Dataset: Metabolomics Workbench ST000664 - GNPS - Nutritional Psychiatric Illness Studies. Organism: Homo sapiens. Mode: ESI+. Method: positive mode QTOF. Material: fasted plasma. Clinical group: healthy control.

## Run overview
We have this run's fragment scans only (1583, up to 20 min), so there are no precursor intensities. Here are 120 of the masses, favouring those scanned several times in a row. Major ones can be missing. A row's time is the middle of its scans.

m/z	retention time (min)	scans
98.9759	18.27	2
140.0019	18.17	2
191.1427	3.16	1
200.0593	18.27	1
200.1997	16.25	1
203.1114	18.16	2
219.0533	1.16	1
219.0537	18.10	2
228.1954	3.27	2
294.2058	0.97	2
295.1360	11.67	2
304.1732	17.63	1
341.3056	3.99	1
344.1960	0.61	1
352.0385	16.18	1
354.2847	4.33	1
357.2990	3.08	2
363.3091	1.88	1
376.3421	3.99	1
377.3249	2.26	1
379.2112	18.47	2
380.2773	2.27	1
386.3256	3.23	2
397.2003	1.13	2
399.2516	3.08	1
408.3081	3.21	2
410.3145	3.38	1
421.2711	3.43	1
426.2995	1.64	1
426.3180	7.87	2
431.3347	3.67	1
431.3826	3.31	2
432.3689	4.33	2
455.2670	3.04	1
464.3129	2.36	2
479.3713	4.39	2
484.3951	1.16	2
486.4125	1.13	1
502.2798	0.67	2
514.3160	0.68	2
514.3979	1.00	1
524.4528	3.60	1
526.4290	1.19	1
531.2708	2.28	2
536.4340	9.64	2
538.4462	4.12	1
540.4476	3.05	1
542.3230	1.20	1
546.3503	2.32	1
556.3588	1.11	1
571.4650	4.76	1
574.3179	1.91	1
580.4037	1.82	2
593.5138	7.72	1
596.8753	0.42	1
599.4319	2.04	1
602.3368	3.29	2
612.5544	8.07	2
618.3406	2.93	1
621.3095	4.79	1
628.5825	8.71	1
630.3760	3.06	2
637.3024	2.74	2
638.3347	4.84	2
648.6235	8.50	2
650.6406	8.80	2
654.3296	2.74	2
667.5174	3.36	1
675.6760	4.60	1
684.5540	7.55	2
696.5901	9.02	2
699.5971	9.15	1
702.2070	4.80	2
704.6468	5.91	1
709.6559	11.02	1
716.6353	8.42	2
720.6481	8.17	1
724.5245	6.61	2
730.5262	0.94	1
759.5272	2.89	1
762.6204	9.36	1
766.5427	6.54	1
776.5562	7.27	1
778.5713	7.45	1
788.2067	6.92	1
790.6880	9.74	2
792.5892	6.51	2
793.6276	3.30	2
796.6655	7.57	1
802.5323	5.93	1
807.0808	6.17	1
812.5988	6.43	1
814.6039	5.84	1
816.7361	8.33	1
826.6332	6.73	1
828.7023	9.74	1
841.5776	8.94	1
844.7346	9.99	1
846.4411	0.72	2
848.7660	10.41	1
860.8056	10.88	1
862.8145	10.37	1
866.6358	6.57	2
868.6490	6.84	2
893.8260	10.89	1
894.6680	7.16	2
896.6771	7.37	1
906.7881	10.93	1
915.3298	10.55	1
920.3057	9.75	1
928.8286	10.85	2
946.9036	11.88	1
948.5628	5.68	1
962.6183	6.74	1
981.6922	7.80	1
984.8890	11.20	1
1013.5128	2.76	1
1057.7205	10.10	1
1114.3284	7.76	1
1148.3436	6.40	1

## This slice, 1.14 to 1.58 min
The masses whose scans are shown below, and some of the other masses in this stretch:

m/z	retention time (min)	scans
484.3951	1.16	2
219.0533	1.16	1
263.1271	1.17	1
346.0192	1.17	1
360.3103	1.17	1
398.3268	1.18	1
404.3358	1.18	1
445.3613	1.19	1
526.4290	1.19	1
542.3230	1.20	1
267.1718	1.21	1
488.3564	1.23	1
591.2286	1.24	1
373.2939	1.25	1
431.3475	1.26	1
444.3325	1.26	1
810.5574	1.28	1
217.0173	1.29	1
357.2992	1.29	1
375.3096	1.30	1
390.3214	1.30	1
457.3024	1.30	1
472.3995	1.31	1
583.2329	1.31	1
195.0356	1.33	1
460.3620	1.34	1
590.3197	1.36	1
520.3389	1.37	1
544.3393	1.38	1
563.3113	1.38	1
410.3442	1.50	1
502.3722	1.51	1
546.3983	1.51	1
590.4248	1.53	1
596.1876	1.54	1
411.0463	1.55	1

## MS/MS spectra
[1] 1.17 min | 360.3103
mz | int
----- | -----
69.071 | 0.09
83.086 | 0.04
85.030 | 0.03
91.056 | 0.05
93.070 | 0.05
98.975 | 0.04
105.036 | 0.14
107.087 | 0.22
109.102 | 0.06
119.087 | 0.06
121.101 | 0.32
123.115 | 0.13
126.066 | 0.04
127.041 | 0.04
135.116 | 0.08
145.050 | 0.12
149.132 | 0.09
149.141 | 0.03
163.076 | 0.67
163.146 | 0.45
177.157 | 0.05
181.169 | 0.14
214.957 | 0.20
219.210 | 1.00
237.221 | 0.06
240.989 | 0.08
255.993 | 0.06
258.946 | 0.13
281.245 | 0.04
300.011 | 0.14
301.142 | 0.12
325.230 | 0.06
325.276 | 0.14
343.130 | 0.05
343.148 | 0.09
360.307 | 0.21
Ion formula probably C20H42NO4+. The call may need more than this one scan. Some main peaks are unassigned, so the spectrum may be mixed.

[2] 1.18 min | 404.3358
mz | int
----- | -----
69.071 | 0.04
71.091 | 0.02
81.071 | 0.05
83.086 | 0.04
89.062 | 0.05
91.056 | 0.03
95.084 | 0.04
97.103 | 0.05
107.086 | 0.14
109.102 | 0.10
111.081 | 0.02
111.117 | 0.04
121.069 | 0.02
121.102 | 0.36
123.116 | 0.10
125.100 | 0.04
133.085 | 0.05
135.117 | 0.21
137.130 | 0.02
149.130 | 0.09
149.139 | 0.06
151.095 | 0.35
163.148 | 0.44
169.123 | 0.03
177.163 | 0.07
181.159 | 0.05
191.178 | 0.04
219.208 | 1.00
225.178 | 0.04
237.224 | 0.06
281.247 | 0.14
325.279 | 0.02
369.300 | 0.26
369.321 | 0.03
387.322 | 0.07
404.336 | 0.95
Likely formula C22H42O5 ([M+NH4]+, ion C22H46NO5+).
Annotated peaks:
  404.336 C22H46NO5+ precursor
  369.300 C22H41O4+ (loss of H2O + NH3)
  181.159 C12H21O+
  177.163 C13H21+
  163.148 C12H19+
  135.117 C10H15+
  123.116 C9H15+
  121.102 C9H13+
  109.102 C8H13+
  107.086 C8H11+

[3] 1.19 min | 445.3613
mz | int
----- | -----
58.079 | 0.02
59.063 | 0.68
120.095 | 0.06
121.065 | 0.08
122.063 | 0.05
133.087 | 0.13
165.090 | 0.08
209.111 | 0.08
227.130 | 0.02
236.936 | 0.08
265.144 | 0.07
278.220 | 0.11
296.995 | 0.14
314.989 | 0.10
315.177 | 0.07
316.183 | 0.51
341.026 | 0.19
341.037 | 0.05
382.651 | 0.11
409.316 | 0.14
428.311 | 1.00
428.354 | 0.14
Ion formula C24H49N2O5+; adduct and structure open. Another ion of the same compound would help confirm this.

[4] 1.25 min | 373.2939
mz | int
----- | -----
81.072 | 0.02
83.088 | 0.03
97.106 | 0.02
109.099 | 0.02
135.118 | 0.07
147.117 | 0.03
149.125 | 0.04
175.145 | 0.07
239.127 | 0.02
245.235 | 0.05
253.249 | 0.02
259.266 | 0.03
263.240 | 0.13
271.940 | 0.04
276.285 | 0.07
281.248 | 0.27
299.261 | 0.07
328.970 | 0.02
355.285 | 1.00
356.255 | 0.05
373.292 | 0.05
Tentatively the lipid MG 18:1;O (C21H40O5, [M+H]+).
Annotated peaks:
  373.292 C21H41O5+ precursor
  355.285 C21H39O4+ (loss of H2O)
  299.261 C18H35O3+ (loss of C3H6O2)
  281.248 C18H33O2+ (loss of C3H8O3)
  135.118 C10H15+

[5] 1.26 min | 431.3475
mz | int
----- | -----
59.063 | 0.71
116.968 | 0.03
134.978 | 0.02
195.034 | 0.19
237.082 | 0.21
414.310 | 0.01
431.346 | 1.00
Ion formula probably C23H47N2O5+. Another ion of the same compound would help confirm this. Some main peaks are unassigned, so the spectrum may be mixed.

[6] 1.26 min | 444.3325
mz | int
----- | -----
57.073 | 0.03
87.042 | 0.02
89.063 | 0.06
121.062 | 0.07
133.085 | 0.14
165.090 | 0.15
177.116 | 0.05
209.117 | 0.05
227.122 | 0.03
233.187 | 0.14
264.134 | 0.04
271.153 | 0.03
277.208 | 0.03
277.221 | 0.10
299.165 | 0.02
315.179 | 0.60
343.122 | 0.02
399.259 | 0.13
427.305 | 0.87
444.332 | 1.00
Likely CC(C)(C)CC(C)(C)c1ccc(OCCOCCOCCOCCOCCO)cc1 (C24H42O6, [M+NH4]+). Class: Benzene and substituted derivatives.
Annotated peaks:
  444.332 C24H46NO6+ precursor
  427.305 C24H43O6+ (loss of NH3)
  315.179 C16H27O6+ (piece *c1ccc(OCCOCCOCCOCCOCCO)cc1)
  209.117 C12H17O3+
  165.090 C10H13O2+
Ranked candidates for C24H42O6 [M+NH4]+:
  76% CC(C)(C)CC(C)(C)c1ccc(OCCOCCOCCOCCOCCO)cc1
  24% other

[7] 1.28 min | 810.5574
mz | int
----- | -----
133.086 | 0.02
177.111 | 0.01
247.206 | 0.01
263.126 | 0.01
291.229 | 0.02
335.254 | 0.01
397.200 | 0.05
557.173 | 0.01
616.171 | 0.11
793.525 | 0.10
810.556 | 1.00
Ion formula probably C41H80NO14+. This scan alone may not settle the call.

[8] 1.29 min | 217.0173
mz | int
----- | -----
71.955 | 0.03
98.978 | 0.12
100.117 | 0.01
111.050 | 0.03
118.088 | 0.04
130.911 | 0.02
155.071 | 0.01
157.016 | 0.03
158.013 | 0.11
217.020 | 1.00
Reads as iron adduct ion (FeC10H11NO+).

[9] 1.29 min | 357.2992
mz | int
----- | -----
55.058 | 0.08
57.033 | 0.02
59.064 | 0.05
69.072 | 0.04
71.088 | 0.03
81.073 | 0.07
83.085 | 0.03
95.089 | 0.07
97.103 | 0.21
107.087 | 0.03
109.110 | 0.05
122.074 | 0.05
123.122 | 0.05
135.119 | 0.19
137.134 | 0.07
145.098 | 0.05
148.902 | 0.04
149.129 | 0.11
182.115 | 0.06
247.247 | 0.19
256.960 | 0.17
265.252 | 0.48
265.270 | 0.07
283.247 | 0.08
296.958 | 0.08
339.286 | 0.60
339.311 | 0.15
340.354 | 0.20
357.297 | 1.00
Ion formula C21H41O4+; adduct and structure open. This scan alone may not settle the call.

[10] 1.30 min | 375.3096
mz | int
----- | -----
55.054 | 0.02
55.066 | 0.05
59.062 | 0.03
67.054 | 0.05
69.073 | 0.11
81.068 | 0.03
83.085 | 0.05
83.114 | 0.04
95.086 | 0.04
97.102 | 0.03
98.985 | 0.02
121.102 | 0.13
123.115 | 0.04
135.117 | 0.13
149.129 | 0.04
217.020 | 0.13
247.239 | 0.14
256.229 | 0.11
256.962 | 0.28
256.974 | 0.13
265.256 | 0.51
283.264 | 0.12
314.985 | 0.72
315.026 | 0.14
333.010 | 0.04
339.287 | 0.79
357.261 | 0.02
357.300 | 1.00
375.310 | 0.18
Ion formula probably C21H43O5+. Another ion of the same compound would help confirm this.

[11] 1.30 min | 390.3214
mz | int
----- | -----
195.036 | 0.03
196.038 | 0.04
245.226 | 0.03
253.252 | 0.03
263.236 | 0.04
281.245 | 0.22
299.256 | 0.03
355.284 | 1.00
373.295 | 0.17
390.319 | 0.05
Appears at about the same time as scan 4, and together they fit one molecule, C21H40O5, as [M+H]+ there and [M+NH4]+ here. The ion is then C21H44NO5+.
Annotated peaks:
  390.319 C21H44NO5+ precursor
  373.295 C21H41O5+ (loss of NH3)
  355.284 C21H39O4+ (loss of H2O + NH3)
  263.236 C18H31O+

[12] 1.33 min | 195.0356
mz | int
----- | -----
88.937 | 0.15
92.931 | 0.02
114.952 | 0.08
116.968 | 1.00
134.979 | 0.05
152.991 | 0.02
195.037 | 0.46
Reads as inorganic or metal-containing ion.

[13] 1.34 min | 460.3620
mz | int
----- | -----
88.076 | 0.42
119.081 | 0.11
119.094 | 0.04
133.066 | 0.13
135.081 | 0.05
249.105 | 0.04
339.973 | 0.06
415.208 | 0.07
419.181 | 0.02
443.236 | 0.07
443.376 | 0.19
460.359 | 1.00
By mass alone: 119.081 C4H11N2O2+, 88.076 C4H10NO+.

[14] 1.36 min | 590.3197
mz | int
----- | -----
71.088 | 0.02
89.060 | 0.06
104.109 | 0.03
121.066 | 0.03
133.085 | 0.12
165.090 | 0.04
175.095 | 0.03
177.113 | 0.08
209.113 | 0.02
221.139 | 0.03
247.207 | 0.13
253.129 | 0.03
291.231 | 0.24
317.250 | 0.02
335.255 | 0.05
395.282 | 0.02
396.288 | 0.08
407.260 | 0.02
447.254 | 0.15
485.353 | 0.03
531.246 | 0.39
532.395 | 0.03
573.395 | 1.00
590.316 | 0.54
Ion formula probably C30H50NNaO7P+. Class: Glycerophospholipids. This scan alone may not settle the call.
Annotated peaks:
  590.316 C30H50NNaO7P+ precursor
  531.246 C27H41NaO7P+ (loss of C3H9N)
  335.255 C19H36NaO3+
  247.207 C17H27O+
  165.090 C10H13O2+

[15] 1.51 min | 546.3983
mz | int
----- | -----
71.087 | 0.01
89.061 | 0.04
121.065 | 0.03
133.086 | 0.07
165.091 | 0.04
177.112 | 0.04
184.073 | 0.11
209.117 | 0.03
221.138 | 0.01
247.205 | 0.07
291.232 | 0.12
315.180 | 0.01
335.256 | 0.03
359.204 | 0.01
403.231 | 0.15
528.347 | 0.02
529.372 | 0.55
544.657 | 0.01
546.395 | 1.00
Precursor loses NH3 to 529.372. Ranked ion formulas (unconfirmed): C29H56NO8+ 0.88. The first would be C29H52O8 as [M+NH4]+. If C29H56NO8+: peaks explained: 529.372 C29H53O8+, 403.231 C20H35O8+, 291.232 C19H31O2+, 247.205 C17H27O+, 209.117 C12H17O3+, 165.091 C10H13O2+, 121.065 C8H9O+.

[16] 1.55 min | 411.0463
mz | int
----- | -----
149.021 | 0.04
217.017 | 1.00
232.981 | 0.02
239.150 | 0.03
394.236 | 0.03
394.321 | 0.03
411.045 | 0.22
Ranked ion formulas (unconfirmed): C16H15N2O9S+ 0.12.

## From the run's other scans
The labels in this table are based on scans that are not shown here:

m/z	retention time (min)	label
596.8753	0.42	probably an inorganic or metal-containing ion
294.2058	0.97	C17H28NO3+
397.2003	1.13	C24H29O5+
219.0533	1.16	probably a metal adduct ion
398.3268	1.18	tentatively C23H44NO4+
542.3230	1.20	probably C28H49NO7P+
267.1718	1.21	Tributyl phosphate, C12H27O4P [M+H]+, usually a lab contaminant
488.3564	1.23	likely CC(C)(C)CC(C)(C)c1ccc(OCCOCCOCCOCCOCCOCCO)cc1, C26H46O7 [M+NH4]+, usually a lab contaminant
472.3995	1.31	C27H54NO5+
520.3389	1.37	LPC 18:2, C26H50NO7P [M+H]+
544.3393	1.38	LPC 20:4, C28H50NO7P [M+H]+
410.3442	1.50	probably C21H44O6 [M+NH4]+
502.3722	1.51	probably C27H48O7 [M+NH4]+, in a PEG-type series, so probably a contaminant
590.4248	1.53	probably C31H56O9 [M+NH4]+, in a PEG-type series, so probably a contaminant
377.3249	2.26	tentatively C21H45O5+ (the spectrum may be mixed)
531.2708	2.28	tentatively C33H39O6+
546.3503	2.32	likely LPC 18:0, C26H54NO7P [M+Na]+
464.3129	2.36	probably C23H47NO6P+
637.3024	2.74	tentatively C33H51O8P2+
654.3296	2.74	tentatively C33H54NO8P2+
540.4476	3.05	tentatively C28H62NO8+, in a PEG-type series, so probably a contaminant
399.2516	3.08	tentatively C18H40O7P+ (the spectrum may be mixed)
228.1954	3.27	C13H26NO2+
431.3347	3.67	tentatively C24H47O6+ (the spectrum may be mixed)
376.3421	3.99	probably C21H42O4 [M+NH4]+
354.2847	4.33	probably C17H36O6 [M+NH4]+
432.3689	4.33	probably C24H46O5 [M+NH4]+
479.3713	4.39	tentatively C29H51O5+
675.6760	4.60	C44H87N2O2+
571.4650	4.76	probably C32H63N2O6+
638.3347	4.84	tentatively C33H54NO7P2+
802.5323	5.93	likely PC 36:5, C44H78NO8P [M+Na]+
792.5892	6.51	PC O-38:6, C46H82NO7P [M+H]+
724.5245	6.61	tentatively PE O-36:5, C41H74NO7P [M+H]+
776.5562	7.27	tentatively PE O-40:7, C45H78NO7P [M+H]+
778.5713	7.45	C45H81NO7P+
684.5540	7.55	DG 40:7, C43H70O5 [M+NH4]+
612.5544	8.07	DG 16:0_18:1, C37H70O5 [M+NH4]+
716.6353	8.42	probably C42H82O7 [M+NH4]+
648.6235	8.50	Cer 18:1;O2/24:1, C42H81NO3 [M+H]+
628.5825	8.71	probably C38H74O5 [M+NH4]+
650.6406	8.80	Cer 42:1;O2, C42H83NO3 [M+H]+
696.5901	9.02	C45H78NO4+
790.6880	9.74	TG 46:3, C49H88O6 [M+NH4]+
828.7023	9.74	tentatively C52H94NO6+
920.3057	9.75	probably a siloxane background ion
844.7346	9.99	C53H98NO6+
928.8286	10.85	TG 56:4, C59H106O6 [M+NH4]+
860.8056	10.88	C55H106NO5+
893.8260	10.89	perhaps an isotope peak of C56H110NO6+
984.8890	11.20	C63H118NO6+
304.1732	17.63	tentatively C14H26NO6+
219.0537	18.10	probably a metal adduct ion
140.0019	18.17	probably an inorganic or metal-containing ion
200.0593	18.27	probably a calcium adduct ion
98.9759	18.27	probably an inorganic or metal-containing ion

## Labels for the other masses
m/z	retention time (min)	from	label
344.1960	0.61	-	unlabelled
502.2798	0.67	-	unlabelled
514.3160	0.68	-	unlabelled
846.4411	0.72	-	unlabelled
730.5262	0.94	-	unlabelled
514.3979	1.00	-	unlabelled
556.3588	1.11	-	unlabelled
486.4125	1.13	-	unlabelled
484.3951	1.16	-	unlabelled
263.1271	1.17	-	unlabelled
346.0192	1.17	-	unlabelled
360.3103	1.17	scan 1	tentatively C20H42NO4+ (the spectrum may be mixed), in a PEG-type series, so probably a contaminant
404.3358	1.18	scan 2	probably C22H42O5 [M+NH4]+, in a PEG-type series, so probably a contaminant
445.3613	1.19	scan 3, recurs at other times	probably C24H49N2O5+ (perhaps background, or a peak's tail)
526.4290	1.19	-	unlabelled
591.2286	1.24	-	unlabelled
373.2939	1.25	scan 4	tentatively MG 18:1;O, C21H40O5 [M+H]+
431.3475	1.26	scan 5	tentatively C23H47N2O5+ (the spectrum may be mixed)
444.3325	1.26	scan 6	likely CC(C)(C)CC(C)(C)c1ccc(OCCOCCOCCOCCOCCO)cc1, C24H42O6 [M+NH4]+, usually a lab contaminant
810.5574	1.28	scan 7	tentatively C41H80NO14+
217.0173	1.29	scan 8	probably an iron adduct ion
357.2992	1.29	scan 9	probably C21H41O4+
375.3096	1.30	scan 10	tentatively C21H43O5+
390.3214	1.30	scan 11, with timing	probably [M+NH4]+ of the molecule that gives 373.2939 (tentatively MG 18:1;O)
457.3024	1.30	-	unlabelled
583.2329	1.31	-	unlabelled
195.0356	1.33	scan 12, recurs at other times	probably an inorganic or metal-containing ion (perhaps background, or a peak's tail)
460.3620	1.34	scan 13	unlabelled
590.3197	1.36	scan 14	tentatively C30H50NNaO7P+
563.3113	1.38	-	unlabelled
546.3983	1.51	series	likely an ethoxylated polymer, one of a series with steps of C2H4O
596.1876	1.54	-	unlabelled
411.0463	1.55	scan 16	unlabelled
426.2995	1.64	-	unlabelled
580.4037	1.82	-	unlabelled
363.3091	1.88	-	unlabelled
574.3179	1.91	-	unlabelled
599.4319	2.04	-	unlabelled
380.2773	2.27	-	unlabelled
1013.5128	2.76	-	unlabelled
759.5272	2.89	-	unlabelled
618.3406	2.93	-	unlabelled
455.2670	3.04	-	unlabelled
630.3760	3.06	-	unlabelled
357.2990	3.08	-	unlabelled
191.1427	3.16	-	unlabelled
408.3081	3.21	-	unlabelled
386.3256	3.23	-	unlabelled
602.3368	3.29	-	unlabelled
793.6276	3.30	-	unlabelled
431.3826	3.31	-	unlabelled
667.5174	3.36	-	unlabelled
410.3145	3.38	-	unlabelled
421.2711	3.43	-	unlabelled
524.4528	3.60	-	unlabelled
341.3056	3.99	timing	probably [M+H-H2O]+ of the molecule that gives 376.3421 (C21H42O4)
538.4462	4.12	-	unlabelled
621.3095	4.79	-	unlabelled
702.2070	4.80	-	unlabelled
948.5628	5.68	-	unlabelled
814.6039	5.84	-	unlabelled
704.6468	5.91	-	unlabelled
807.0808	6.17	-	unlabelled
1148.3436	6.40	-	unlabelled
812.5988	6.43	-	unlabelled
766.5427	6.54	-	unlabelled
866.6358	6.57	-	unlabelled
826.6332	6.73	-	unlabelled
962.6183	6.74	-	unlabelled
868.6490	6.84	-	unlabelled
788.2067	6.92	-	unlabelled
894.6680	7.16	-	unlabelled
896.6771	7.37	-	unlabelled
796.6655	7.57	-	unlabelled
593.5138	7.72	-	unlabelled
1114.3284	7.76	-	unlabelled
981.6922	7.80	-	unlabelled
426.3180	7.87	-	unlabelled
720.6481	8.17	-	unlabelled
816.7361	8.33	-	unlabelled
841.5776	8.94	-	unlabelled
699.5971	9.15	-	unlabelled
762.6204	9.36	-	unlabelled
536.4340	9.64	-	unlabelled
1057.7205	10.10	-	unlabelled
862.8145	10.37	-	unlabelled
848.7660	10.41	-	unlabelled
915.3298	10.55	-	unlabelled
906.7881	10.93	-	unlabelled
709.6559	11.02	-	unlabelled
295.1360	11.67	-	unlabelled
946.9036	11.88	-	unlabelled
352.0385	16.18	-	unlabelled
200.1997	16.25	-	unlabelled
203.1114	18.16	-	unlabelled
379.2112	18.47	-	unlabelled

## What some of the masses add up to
- At 1.25 min, 2 masses probably come from one molecule, tentatively MG 18:1;O (C21H40O5): 373.2939 [M+H]+ and 390.3214 [M+NH4]+.
- At 3.99 min, 2 masses probably come from one molecule, C21H42O4: 376.3421 [M+NH4]+ and 341.3056 [M+H-H2O]+.